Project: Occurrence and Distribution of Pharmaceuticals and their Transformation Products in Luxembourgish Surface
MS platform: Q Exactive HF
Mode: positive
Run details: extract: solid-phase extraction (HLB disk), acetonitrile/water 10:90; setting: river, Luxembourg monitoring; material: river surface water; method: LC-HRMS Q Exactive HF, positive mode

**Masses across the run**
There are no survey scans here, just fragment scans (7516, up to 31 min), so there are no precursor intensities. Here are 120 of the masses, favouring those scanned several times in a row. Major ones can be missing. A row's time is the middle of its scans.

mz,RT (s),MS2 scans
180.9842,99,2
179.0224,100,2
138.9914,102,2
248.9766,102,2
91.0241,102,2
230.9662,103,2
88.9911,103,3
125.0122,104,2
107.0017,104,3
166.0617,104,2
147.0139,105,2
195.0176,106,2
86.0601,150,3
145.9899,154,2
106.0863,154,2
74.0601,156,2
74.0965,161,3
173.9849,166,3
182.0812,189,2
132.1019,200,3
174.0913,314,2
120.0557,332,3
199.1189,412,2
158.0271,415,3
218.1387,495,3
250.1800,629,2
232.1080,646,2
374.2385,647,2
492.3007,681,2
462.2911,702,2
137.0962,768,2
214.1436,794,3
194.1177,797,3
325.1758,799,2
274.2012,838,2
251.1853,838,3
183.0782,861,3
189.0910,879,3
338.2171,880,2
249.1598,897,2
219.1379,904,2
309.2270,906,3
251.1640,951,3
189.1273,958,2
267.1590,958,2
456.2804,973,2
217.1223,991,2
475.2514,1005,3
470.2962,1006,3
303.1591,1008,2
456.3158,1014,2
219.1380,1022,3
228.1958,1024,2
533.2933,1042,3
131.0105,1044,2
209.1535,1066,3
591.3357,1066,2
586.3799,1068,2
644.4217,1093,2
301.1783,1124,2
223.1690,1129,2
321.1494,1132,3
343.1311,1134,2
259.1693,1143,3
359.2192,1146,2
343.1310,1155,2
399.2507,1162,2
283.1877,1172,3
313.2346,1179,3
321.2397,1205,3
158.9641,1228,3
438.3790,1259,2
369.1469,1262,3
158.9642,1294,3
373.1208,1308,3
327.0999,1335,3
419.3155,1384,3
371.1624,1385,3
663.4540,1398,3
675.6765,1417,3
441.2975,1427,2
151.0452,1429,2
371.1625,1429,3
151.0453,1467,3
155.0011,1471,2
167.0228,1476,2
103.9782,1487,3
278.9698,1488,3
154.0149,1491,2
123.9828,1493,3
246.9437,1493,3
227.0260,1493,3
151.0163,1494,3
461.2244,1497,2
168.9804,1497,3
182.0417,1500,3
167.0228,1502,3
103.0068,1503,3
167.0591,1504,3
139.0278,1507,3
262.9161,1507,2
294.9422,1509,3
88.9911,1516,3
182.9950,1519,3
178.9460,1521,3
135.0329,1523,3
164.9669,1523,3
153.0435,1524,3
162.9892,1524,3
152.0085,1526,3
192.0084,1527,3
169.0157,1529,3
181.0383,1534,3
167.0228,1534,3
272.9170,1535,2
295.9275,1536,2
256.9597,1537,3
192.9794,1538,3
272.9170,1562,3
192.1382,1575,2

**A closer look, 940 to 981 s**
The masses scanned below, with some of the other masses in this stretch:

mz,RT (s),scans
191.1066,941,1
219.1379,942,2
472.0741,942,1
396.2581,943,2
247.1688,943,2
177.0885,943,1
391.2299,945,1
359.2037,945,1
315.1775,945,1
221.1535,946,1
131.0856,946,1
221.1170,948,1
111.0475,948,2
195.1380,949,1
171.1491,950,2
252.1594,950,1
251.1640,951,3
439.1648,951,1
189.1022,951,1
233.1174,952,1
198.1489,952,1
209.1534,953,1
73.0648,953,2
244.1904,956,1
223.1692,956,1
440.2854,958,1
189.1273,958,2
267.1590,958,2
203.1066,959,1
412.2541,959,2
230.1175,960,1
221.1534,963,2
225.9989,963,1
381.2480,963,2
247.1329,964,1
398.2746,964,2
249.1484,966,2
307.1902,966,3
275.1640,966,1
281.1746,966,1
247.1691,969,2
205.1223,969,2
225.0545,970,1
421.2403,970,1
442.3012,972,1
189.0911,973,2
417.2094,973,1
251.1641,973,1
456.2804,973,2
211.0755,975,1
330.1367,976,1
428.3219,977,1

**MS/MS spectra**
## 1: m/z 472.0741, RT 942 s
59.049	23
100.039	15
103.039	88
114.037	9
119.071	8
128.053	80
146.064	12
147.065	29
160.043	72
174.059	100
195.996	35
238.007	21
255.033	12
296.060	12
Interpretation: Tentatively Cc1onc(-c2c(F)cccc2Cl)c1C(=O)NC(C(=O)O)C1NC(C(=O)O)C(C)(C)S1 (C19H19ClFN3O6S, [M+H]+). (p = 0.66).
Peak formulas, by exact mass:
- 59.049: C3H7O+
- 100.039: C4H6NO2+
- 103.039: C4H7O3+
- 114.037: C5H8NS+
- 119.071: C5H11O3+
- 128.053: C6H10NS+
- 146.064: C6H12NOS+
- 147.065: C6H11O4+
- 160.043: C6H10NO2S+
- 174.059: C7H12NO2S+
Possible structures for C19H19ClFN3O6S [M+H]+ (probability):
- 66% Cc1onc(-c2c(F)cccc2Cl)c1C(=O)NC(C(=O)O)C1NC(C(=O)O)C(C)(C)S1
- 34% none of these

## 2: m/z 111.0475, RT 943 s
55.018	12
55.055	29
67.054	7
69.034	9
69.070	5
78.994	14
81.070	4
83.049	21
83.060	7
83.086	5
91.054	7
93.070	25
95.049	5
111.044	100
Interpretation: No formula scored well. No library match.

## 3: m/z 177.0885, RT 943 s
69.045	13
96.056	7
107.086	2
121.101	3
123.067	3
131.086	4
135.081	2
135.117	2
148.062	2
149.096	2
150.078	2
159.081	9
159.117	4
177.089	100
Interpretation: Best ion formula, uncertain: C7H9N6+. This spectrum alone may not be enough to confirm it.

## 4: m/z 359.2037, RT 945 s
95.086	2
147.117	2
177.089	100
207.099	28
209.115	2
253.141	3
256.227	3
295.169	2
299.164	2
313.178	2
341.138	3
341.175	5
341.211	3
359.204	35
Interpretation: The ion is C14H27N6O5+. (p = 0.95). Class: Organonitrogen compounds. A better scan would help confirm this.
Peak formulas, by exact mass:
- 177.089: C7H9N6+
- 359.204: precursor

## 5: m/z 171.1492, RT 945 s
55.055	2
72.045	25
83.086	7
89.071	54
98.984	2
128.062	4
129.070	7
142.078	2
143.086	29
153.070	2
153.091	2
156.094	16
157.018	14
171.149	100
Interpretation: Tentatively 3-Cyclohexyl-1,1-dimethylurea, CN(C)C(=O)NC1CCCCC1 or a related isomer (C9H18N2O, [M+H]+). (p = 0.50).
Peak formulas, by exact mass:
- 72.045: C3H6NO+ (C6H13N lost)
- 83.086: C6H11+ (C3H8N2O lost)
- 89.071: C3H9N2O+ (C6H10 lost)
- 171.149: precursor
Possible structures for C9H18N2O [M+H]+ (probability):
- 32% 3-Cyclohexyl-1,1-dimethylurea, CN(C)C(=O)NC1CCCCC1
- 68% none of these

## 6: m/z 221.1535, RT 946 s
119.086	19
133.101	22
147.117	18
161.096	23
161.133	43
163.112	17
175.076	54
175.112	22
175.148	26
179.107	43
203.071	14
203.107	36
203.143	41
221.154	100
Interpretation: The ion is C14H21O2+. (p = 1.00).
Peak formulas, by exact mass:
- 119.086: C9H11+
- 133.101: C10H13+ (C4H8O2 lost)
- 147.117: C11H15+ (C3H6O2 lost)
- 161.096: C11H13O+ (C3H8O lost)
- 161.133: C12H17+ (C2H4O2 lost)
- 163.112: C11H15O+ (C3H6O lost)
- 175.112: C12H15O+ (C2H6O lost)
- 175.148: C13H19+ (CH2O2 lost)
- 179.107: C11H15O2+ (C3H6 lost)
- 203.143: C14H19O+ (H2O lost)
- 221.154: precursor

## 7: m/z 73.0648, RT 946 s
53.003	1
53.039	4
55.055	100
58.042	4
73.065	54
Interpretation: Likely formula C4H8O ([M+H]+, ion C4H9O+). (p = 0.95). Class: Organooxygen compounds.
Peak formulas, by exact mass:
- 55.055: C4H7+ (H2O lost)
- 73.065: precursor
Possible structures for C4H8O [M+H]+ (probability):
- 47% Butanone, CCC(C)=O
- 11% 2-methylpropanal, CC(C)C=O
- 42% none of these

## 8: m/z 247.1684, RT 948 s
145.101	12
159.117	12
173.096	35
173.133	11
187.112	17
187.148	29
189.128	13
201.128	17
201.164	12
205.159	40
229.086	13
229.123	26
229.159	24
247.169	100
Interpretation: The ion is C16H23O2+. (p = 0.99).
Peak formulas, by exact mass:
- 145.101: C11H13+
- 159.117: C12H15+ (C4H8O2 lost)
- 173.096: C12H13O+ (C4H10O lost)
- 173.133: C13H17+ (C3H6O2 lost)
- 187.112: C13H15O+ (C3H8O lost)
- 187.148: C14H19+ (C2H4O2 lost)
- 189.128: C13H17O+ (C3H6O lost)
- 201.128: C14H17O+ (C2H6O lost)
- 201.164: C15H21+ (CH2O2 lost)
- 205.159: C14H21O+ (C2H2O lost)
- 229.159: C16H21O+ (H2O lost)
- 247.169: precursor

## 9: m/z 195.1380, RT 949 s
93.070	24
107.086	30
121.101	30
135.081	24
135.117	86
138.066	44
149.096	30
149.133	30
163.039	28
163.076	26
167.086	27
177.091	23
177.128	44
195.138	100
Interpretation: The ion is C12H19O2+. (p = 1.00).
Peak formulas, by exact mass:
- 93.070: C7H9+
- 107.086: C8H11+ (C4H8O2 lost)
- 121.101: C9H13+ (C3H6O2 lost)
- 135.081: C9H11O+ (C3H8O lost)
- 135.117: C10H15+ (C2H4O2 lost)
- 149.096: C10H13O+ (C2H6O lost)
- 149.133: C11H17+ (CH2O2 lost)
- 177.128: C12H17O+ (H2O lost)
- 195.138: precursor

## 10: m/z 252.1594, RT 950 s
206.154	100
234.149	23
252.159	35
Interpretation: Likely formula C14H21NO3 ([M+H]+, ion C14H22NO3+). (p = 0.93).
Peak formulas, by exact mass:
- 206.154: C13H20NO+ (CH2O2 lost)
- 234.149: C14H20NO2+ (H2O lost)
- 252.159: precursor
Possible structures for C14H21NO3 [M+H]+ (probability):
- 10% CC(C)CC(NCCc1ccc(O)cc1)C(=O)O
- 6% 8-(5-hydroxy-6-methyl-2-pyridinyl)octanoic acid, Cc1nc(CCCCCCCC(=O)O)ccc1O
- 5% 2-[(2-hydroxy-2-phenylethyl)amino]-4-methylpentanoic acid, CC(C)CC(NCC(O)c1ccccc1)C(=O)O
- 79% none of these

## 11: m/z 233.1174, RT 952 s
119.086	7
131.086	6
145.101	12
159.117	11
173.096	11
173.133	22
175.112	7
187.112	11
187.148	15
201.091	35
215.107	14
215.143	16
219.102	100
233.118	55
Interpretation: The ion is C14H17O3+. (p = 1.00).
Peak formulas, by exact mass:
- 119.086: C9H11+
- 131.086: C10H11+
- 145.101: C11H13+ (C3H4O3 lost)
- 159.117: C12H15+ (C2H2O3 lost)
- 173.096: C12H13O+ (C2H4O2 lost)
- 175.112: C12H15O+ (C2H2O2 lost)
- 187.112: C13H15O+ (CH2O2 lost)
- 201.091: C13H13O2+ (CH4O lost)
- 215.107: C14H15O2+ (H2O lost)
- 219.102: C13H15O3+ (CH2 lost)
- 233.118: precursor

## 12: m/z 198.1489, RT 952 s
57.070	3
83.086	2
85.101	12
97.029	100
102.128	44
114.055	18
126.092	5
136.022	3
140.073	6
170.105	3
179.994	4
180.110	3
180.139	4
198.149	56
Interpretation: The ion is C11H20NO2+. (p = 0.99).
Peak formulas, by exact mass:
- 85.101: C6H13+
- 97.029: C5H5O2+
- 102.128: C6H16N+ (C5H4O2 lost)
- 114.055: C5H8NO2+ (C6H12 lost)
- 126.092: C7H12NO+ (C4H8O lost)
- 198.149: precursor

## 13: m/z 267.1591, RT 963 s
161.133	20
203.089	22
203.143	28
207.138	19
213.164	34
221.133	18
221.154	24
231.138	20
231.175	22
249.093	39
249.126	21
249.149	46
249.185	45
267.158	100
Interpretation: The ion is C15H23O4+. (p = 1.00).
Peak formulas, by exact mass:
- 161.133: C12H17+
- 203.143: C14H19O+ (CH2O2 + H2O lost)
- 207.138: C13H19O2+ (C2H4O2 lost)
- 221.154: C14H21O2+ (CH2O2 lost)
- 231.138: C15H19O2+ (2 H2O lost)
- 249.149: C15H21O3+ (H2O lost)
- 267.158: precursor
Possible structures for C15H22O4 [M+H]+ (probability):
- 10% CC(C(=O)O)=C1CCC2(C)CCC(O)C(C)C2C1=O
- 90% none of these

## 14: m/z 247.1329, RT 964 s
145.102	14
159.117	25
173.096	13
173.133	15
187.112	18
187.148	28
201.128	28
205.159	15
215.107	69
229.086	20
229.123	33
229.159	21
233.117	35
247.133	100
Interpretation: The ion is C15H19O3+. (p = 1.00).
Peak formulas, by exact mass:
- 145.102: C11H13+
- 159.117: C12H15+ (C3H4O3 lost)
- 173.096: C12H13O+ (C3H6O2 lost)
- 173.133: C13H17+ (C2H2O3 lost)
- 187.112: C13H15O+ (C2H4O2 lost)
- 201.128: C14H17O+ (CH2O2 lost)
- 215.107: C14H15O2+ (CH4O lost)
- 229.123: C15H17O2+ (H2O lost)
- 233.117: C14H17O3+ (CH2 lost)
- 247.133: precursor

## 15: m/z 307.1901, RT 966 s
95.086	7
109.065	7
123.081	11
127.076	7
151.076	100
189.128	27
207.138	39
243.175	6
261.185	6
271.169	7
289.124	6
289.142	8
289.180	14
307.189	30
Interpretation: The ion is C18H27O4+. (p = 1.00).
Peak formulas, by exact mass:
- 95.086: C7H11+
- 109.065: C7H9O+
- 123.081: C8H11O+
- 127.076: C7H11O2+
- 151.076: C9H11O2+
- 189.128: C13H17O+
- 207.138: C13H19O2+
- 243.175: C17H23O+ (CH2O2 + H2O lost)
- 261.185: C17H25O2+ (CH2O2 lost)
- 271.169: C18H23O2+ (2 H2O lost)
- 289.180: C18H25O3+ (H2O lost)
- 307.189: precursor

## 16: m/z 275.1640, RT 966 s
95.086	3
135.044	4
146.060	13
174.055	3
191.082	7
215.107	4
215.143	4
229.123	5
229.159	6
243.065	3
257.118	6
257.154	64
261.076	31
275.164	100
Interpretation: The ion is C17H23O3+. (p = 0.99).
Peak formulas, by exact mass:
- 95.086: C7H11+
- 135.044: C8H7O2+
- 215.107: C14H15O2+ (C3H8O lost)
- 215.143: C15H19O+ (C2H4O2 lost)
- 229.123: C15H17O2+ (C2H6O lost)
- 229.159: C16H21O+ (CH2O2 lost)
- 257.154: C17H21O2+ (H2O lost)
- 275.164: precursor

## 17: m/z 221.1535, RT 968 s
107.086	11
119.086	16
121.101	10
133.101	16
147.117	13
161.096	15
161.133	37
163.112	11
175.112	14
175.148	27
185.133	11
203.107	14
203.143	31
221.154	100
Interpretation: The ion is C14H21O2+. (p = 1.00).
Peak formulas, by exact mass:
- 107.086: C8H11+
- 119.086: C9H11+
- 121.101: C9H13+
- 133.101: C10H13+ (C4H8O2 lost)
- 147.117: C11H15+ (C3H6O2 lost)
- 161.096: C11H13O+ (C3H8O lost)
- 161.133: C12H17+ (C2H4O2 lost)
- 163.112: C11H15O+ (C3H6O lost)
- 175.112: C12H15O+ (C2H6O lost)
- 175.148: C13H19+ (CH2O2 lost)
- 185.133: C14H17+ (2 H2O lost)
- 203.143: C14H19O+ (H2O lost)
- 221.154: precursor

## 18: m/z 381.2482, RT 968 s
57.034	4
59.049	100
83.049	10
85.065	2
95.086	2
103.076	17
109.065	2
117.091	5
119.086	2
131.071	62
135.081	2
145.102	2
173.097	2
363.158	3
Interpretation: Likely formula C18H36O8 ([M+H]+, ion C18H37O8+). (p = 0.94). Class: Organooxygen compounds.
Peak formulas, by exact mass:
- 59.049: C3H7O+
- 83.049: C5H7O+
- 103.076: C5H11O2+
- 117.091: C6H13O2+
- 131.071: C6H11O3+
Possible structures for C18H36O8 [M+H]+ (probability):
- 18% CC(O)COC(C)COC(C)COC(C)COC(C)COC(C)C(=O)O (in silico)
- 5% CC(O)COC(C)COC(C)COC(C)C(=O)OC(C)COC(C)CO
- 3% CC(O)COC(C)COC(C)COC(C)COC(C)COCCC(=O)O
- 74% none of these

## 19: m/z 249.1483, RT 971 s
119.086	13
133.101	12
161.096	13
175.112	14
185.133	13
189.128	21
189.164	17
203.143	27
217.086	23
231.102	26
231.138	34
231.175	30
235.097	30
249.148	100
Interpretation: The ion is C15H21O3+. (p = 1.00).
Peak formulas, by exact mass:
- 119.086: C9H11+
- 133.101: C10H13+
- 161.096: C11H13O+ (C4H8O2 lost)
- 175.112: C12H15O+ (C3H6O2 lost)
- 185.133: C14H17+ (CH2O2 + H2O lost)
- 189.128: C13H17O+ (C2H4O2 lost)
- 203.143: C14H19O+ (CH2O2 lost)
- 231.138: C15H19O2+ (H2O lost)
- 249.148: precursor
Possible structures for C15H20O3 [M+H]+ (probability):
- 22% Terrecyclic Acid, C=C1C(=O)CC2C3CCC(C(=O)O)C12CC3(C)C
- 78% none of these

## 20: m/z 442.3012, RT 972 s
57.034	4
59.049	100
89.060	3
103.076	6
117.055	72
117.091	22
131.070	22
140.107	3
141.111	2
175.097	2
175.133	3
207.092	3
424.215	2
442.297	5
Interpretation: Likely formula C20H40O9 ([M+NH4]+, ion C20H44NO9+). (p = 0.96).
Peak formulas, by exact mass:
- 59.049: C3H7O+
- 103.076: C5H11O2+
- 117.055: C5H9O3+
- 117.091: C6H13O2+
- 131.070: C6H11O3+
- 442.297: precursor

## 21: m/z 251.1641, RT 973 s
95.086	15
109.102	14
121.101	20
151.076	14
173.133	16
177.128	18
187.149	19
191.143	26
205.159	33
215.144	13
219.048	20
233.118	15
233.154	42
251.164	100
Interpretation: Likely formula C15H22O3 ([M+H]+, ion C15H23O3+). (p = 0.92).
Peak formulas, by exact mass:
- 95.086: C7H11+
- 109.102: C8H13+
- 121.101: C9H13+
- 151.076: C9H11O2+
- 173.133: C13H17+ (C2H6O3 lost)
- 177.128: C12H17O+ (C3H6O2 lost)
- 187.149: C14H19+ (CH2O2 + H2O lost)
- 191.143: C13H19O+ (C2H4O2 lost)
- 205.159: C14H21O+ (CH2O2 lost)
- 215.144: C15H19O+ (2 H2O lost)
- 233.154: C15H21O2+ (H2O lost)
- 251.164: precursor

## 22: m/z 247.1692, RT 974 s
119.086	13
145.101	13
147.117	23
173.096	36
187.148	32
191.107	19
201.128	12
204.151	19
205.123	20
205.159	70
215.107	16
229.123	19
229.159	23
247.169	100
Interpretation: The ion is C16H23O2+. (p = 0.99).
Peak formulas, by exact mass:
- 119.086: C9H11+
- 145.101: C11H13+
- 147.117: C11H15+
- 173.096: C12H13O+ (C4H10O lost)
- 187.148: C14H19+ (C2H4O2 lost)
- 191.107: C12H15O2+ (C4H8 lost)
- 201.128: C14H17O+ (C2H6O lost)
- 204.151: C14H20O+•
- 205.123: C13H17O2+ (C3H6 lost)
- 205.159: C14H21O+ (C2H2O lost)
- 229.159: C16H21O+ (H2O lost)
- 247.169: precursor

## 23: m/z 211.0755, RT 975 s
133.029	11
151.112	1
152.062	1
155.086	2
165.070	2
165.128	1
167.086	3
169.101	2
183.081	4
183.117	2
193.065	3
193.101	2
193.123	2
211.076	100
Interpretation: The ion is C14H11O2+. (p = 0.99).
Peak formulas, by exact mass:
- 133.029: C8H5O2+ (C6H6 lost)
- 152.062: C12H8+•
- 155.086: C12H11+ (C2O2 lost)
- 165.070: C13H9+ (CH2O2 lost)
- 167.086: C13H11+ (CO2 lost)
- 183.081: C13H11O+ (CO lost)
- 193.065: C14H9O+ (H2O lost)
- 211.076: precursor

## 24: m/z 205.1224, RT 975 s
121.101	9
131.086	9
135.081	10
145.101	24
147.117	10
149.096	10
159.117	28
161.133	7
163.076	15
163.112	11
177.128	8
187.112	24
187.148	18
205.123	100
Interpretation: The ion is C13H17O2+. (p = 0.99).
Peak formulas, by exact mass:
- 121.101: C9H13+ (C4H4O2 lost)
- 131.086: C10H11+ (C3H6O2 lost)
- 135.081: C9H11O+ (C4H6O lost)
- 145.101: C11H13+ (C2H4O2 lost)
- 147.117: C11H15+ (C2H2O2 lost)
- 149.096: C10H13O+ (C3H4O lost)
- 159.117: C12H15+ (CH2O2 lost)
- 161.133: C12H17+ (CO2 lost)
- 163.076: C10H11O2+ (C3H6 lost)
- 163.112: C11H15O+ (C2H2O lost)
- 177.128: C12H17O+ (CO lost)
- 187.112: C13H15O+ (H2O lost)
- 205.123: precursor

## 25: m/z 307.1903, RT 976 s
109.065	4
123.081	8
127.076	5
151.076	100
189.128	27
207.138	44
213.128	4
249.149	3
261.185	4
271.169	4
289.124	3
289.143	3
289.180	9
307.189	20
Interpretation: The ion is C18H27O4+. (p = 0.97).
Peak formulas, by exact mass:
- 123.081: C8H11O+
- 127.076: C7H11O2+
- 151.076: C9H11O2+
- 189.128: C13H17O+
- 207.138: C13H19O2+
- 289.180: C18H25O3+ (H2O lost)
- 307.189: precursor

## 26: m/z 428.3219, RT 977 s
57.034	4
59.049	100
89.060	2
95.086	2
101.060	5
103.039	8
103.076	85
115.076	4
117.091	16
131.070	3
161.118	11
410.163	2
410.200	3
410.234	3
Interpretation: Likely formula C20H42O8 ([M+NH4]+, ion C20H46NO8+). (p = 0.96). Class: Organooxygen compounds.
Peak formulas, by exact mass:
- 57.034: C3H5O+
- 59.049: C3H7O+
- 101.060: C5H9O2+
- 103.039: C4H7O3+
- 103.076: C5H11O2+
- 115.076: C6H11O2+
- 117.091: C6H13O2+
- 161.118: C8H17O3+
Possible structures for C20H42O8 [M+NH4]+ (probability):
- 13% CC(O)COC(C)COC(C)COC(C)COC(C)COC(C)COCCO (in silico)
- 4% CC(CO)OCC(C)OCC(C)OCC(C)OCC(C)OCC(C)OCCO (in silico)
- 83% none of these

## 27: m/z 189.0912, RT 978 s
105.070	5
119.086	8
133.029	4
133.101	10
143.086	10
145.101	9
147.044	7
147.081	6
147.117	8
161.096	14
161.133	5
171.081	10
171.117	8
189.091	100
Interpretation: The ion is C12H13O2+. (p = 0.99).
Peak formulas, by exact mass:
- 105.070: C8H9+ (C4H4O2 lost)
- 119.086: C9H11+ (C3H2O2 lost)
- 133.029: C8H5O2+ (C4H8 lost)
- 133.101: C10H13+ (C2O2 lost)
- 143.086: C11H11+ (CH2O2 lost)
- 145.101: C11H13+ (CO2 lost)
- 147.044: C9H7O2+ (C3H6 lost)
- 147.081: C10H11O+ (C2H2O lost)
- 161.096: C11H13O+ (CO lost)
- 171.081: C12H11O+ (H2O lost)
- 189.091: precursor

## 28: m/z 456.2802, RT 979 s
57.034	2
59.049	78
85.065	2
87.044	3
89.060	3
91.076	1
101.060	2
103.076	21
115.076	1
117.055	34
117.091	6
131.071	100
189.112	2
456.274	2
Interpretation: Likely formula C20H38O10 ([M+NH4]+, ion C20H42NO10+). (p = 0.95).
Peak formulas, by exact mass:
- 59.049: C3H7O+
- 103.076: C5H11O2+
- 117.055: C5H9O3+
- 117.091: C6H13O2+
- 131.071: C6H11O3+

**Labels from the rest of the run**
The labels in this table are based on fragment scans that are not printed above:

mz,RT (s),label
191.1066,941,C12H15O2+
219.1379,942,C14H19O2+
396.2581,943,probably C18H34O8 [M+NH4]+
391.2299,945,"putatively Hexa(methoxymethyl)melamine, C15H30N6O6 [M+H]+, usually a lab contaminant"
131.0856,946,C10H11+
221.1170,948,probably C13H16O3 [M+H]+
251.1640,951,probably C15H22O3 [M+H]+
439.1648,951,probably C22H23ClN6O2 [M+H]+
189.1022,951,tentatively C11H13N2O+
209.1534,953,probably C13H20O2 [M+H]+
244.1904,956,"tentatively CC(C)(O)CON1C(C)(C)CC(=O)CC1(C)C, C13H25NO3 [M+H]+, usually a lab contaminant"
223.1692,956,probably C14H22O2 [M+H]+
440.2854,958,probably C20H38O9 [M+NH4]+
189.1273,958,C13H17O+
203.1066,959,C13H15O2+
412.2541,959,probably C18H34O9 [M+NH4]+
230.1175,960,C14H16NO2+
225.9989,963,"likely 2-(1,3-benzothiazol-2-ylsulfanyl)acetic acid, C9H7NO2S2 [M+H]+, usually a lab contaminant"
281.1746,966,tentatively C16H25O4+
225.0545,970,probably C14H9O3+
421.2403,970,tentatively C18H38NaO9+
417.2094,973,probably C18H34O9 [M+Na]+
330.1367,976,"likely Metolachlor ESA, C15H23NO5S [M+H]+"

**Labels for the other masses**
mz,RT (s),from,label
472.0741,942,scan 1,"tentatively Cc1onc(-c2c(F)cccc2Cl)c1C(=O)NC(C(=O)O)C1NC(C(=O)O)C(C)(C)S1, C19H19ClFN3O6S [M+H]+"
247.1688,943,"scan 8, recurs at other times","C16H23O2+ (perhaps background, or a peak's tail)"
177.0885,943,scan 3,tentatively C7H9N6+
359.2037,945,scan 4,probably C14H27N6O5+
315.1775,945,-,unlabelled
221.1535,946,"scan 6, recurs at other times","C14H21O2+ (perhaps background, or a peak's tail)"
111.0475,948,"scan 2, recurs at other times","unlabelled (perhaps background, or a peak's tail)"
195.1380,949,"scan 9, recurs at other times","C12H19O2+ (perhaps background, or a peak's tail)"
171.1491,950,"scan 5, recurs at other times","tentatively 3-Cyclohexyl-1,1-dimethylurea or an isomer, C9H18N2O [M+H]+ (perhaps background, or a peak's tail)"
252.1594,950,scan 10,probably C14H21NO3 [M+H]+
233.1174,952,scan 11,C14H17O3+
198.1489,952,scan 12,C11H20NO2+
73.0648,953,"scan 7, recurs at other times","probably C4H8O [M+H]+ (perhaps background, or a peak's tail)"
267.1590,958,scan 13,C15H23O4+
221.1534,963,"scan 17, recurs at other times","C14H21O2+ (perhaps background, or a peak's tail)"
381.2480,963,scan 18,probably C18H36O8 [M+H]+
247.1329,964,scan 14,C15H19O3+
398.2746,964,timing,probably [M+NH4]+ of the molecule that gives 381.2480 (C18H36O8)
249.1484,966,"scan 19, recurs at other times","C15H21O3+ (perhaps background, or a peak's tail)"
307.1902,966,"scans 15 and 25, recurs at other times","C18H27O4+ (perhaps background, or a peak's tail)"
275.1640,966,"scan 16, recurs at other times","C17H23O3+ (perhaps background, or a peak's tail)"
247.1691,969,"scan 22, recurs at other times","C16H23O2+ (perhaps background, or a peak's tail)"
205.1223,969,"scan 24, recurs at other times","C13H17O2+ (perhaps background, or a peak's tail)"
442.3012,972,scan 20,probably C20H40O9 [M+NH4]+
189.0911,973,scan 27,C12H13O2+
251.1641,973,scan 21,probably C15H22O3 [M+H]+
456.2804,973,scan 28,probably C20H38O10 [M+NH4]+
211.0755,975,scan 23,C14H11O2+
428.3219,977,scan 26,probably C20H42O8 [M+NH4]+

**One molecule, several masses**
- At 963 s, 2 masses probably come from one molecule, C18H36O8: 381.2480 [M+H]+ and 398.2746 [M+NH4]+.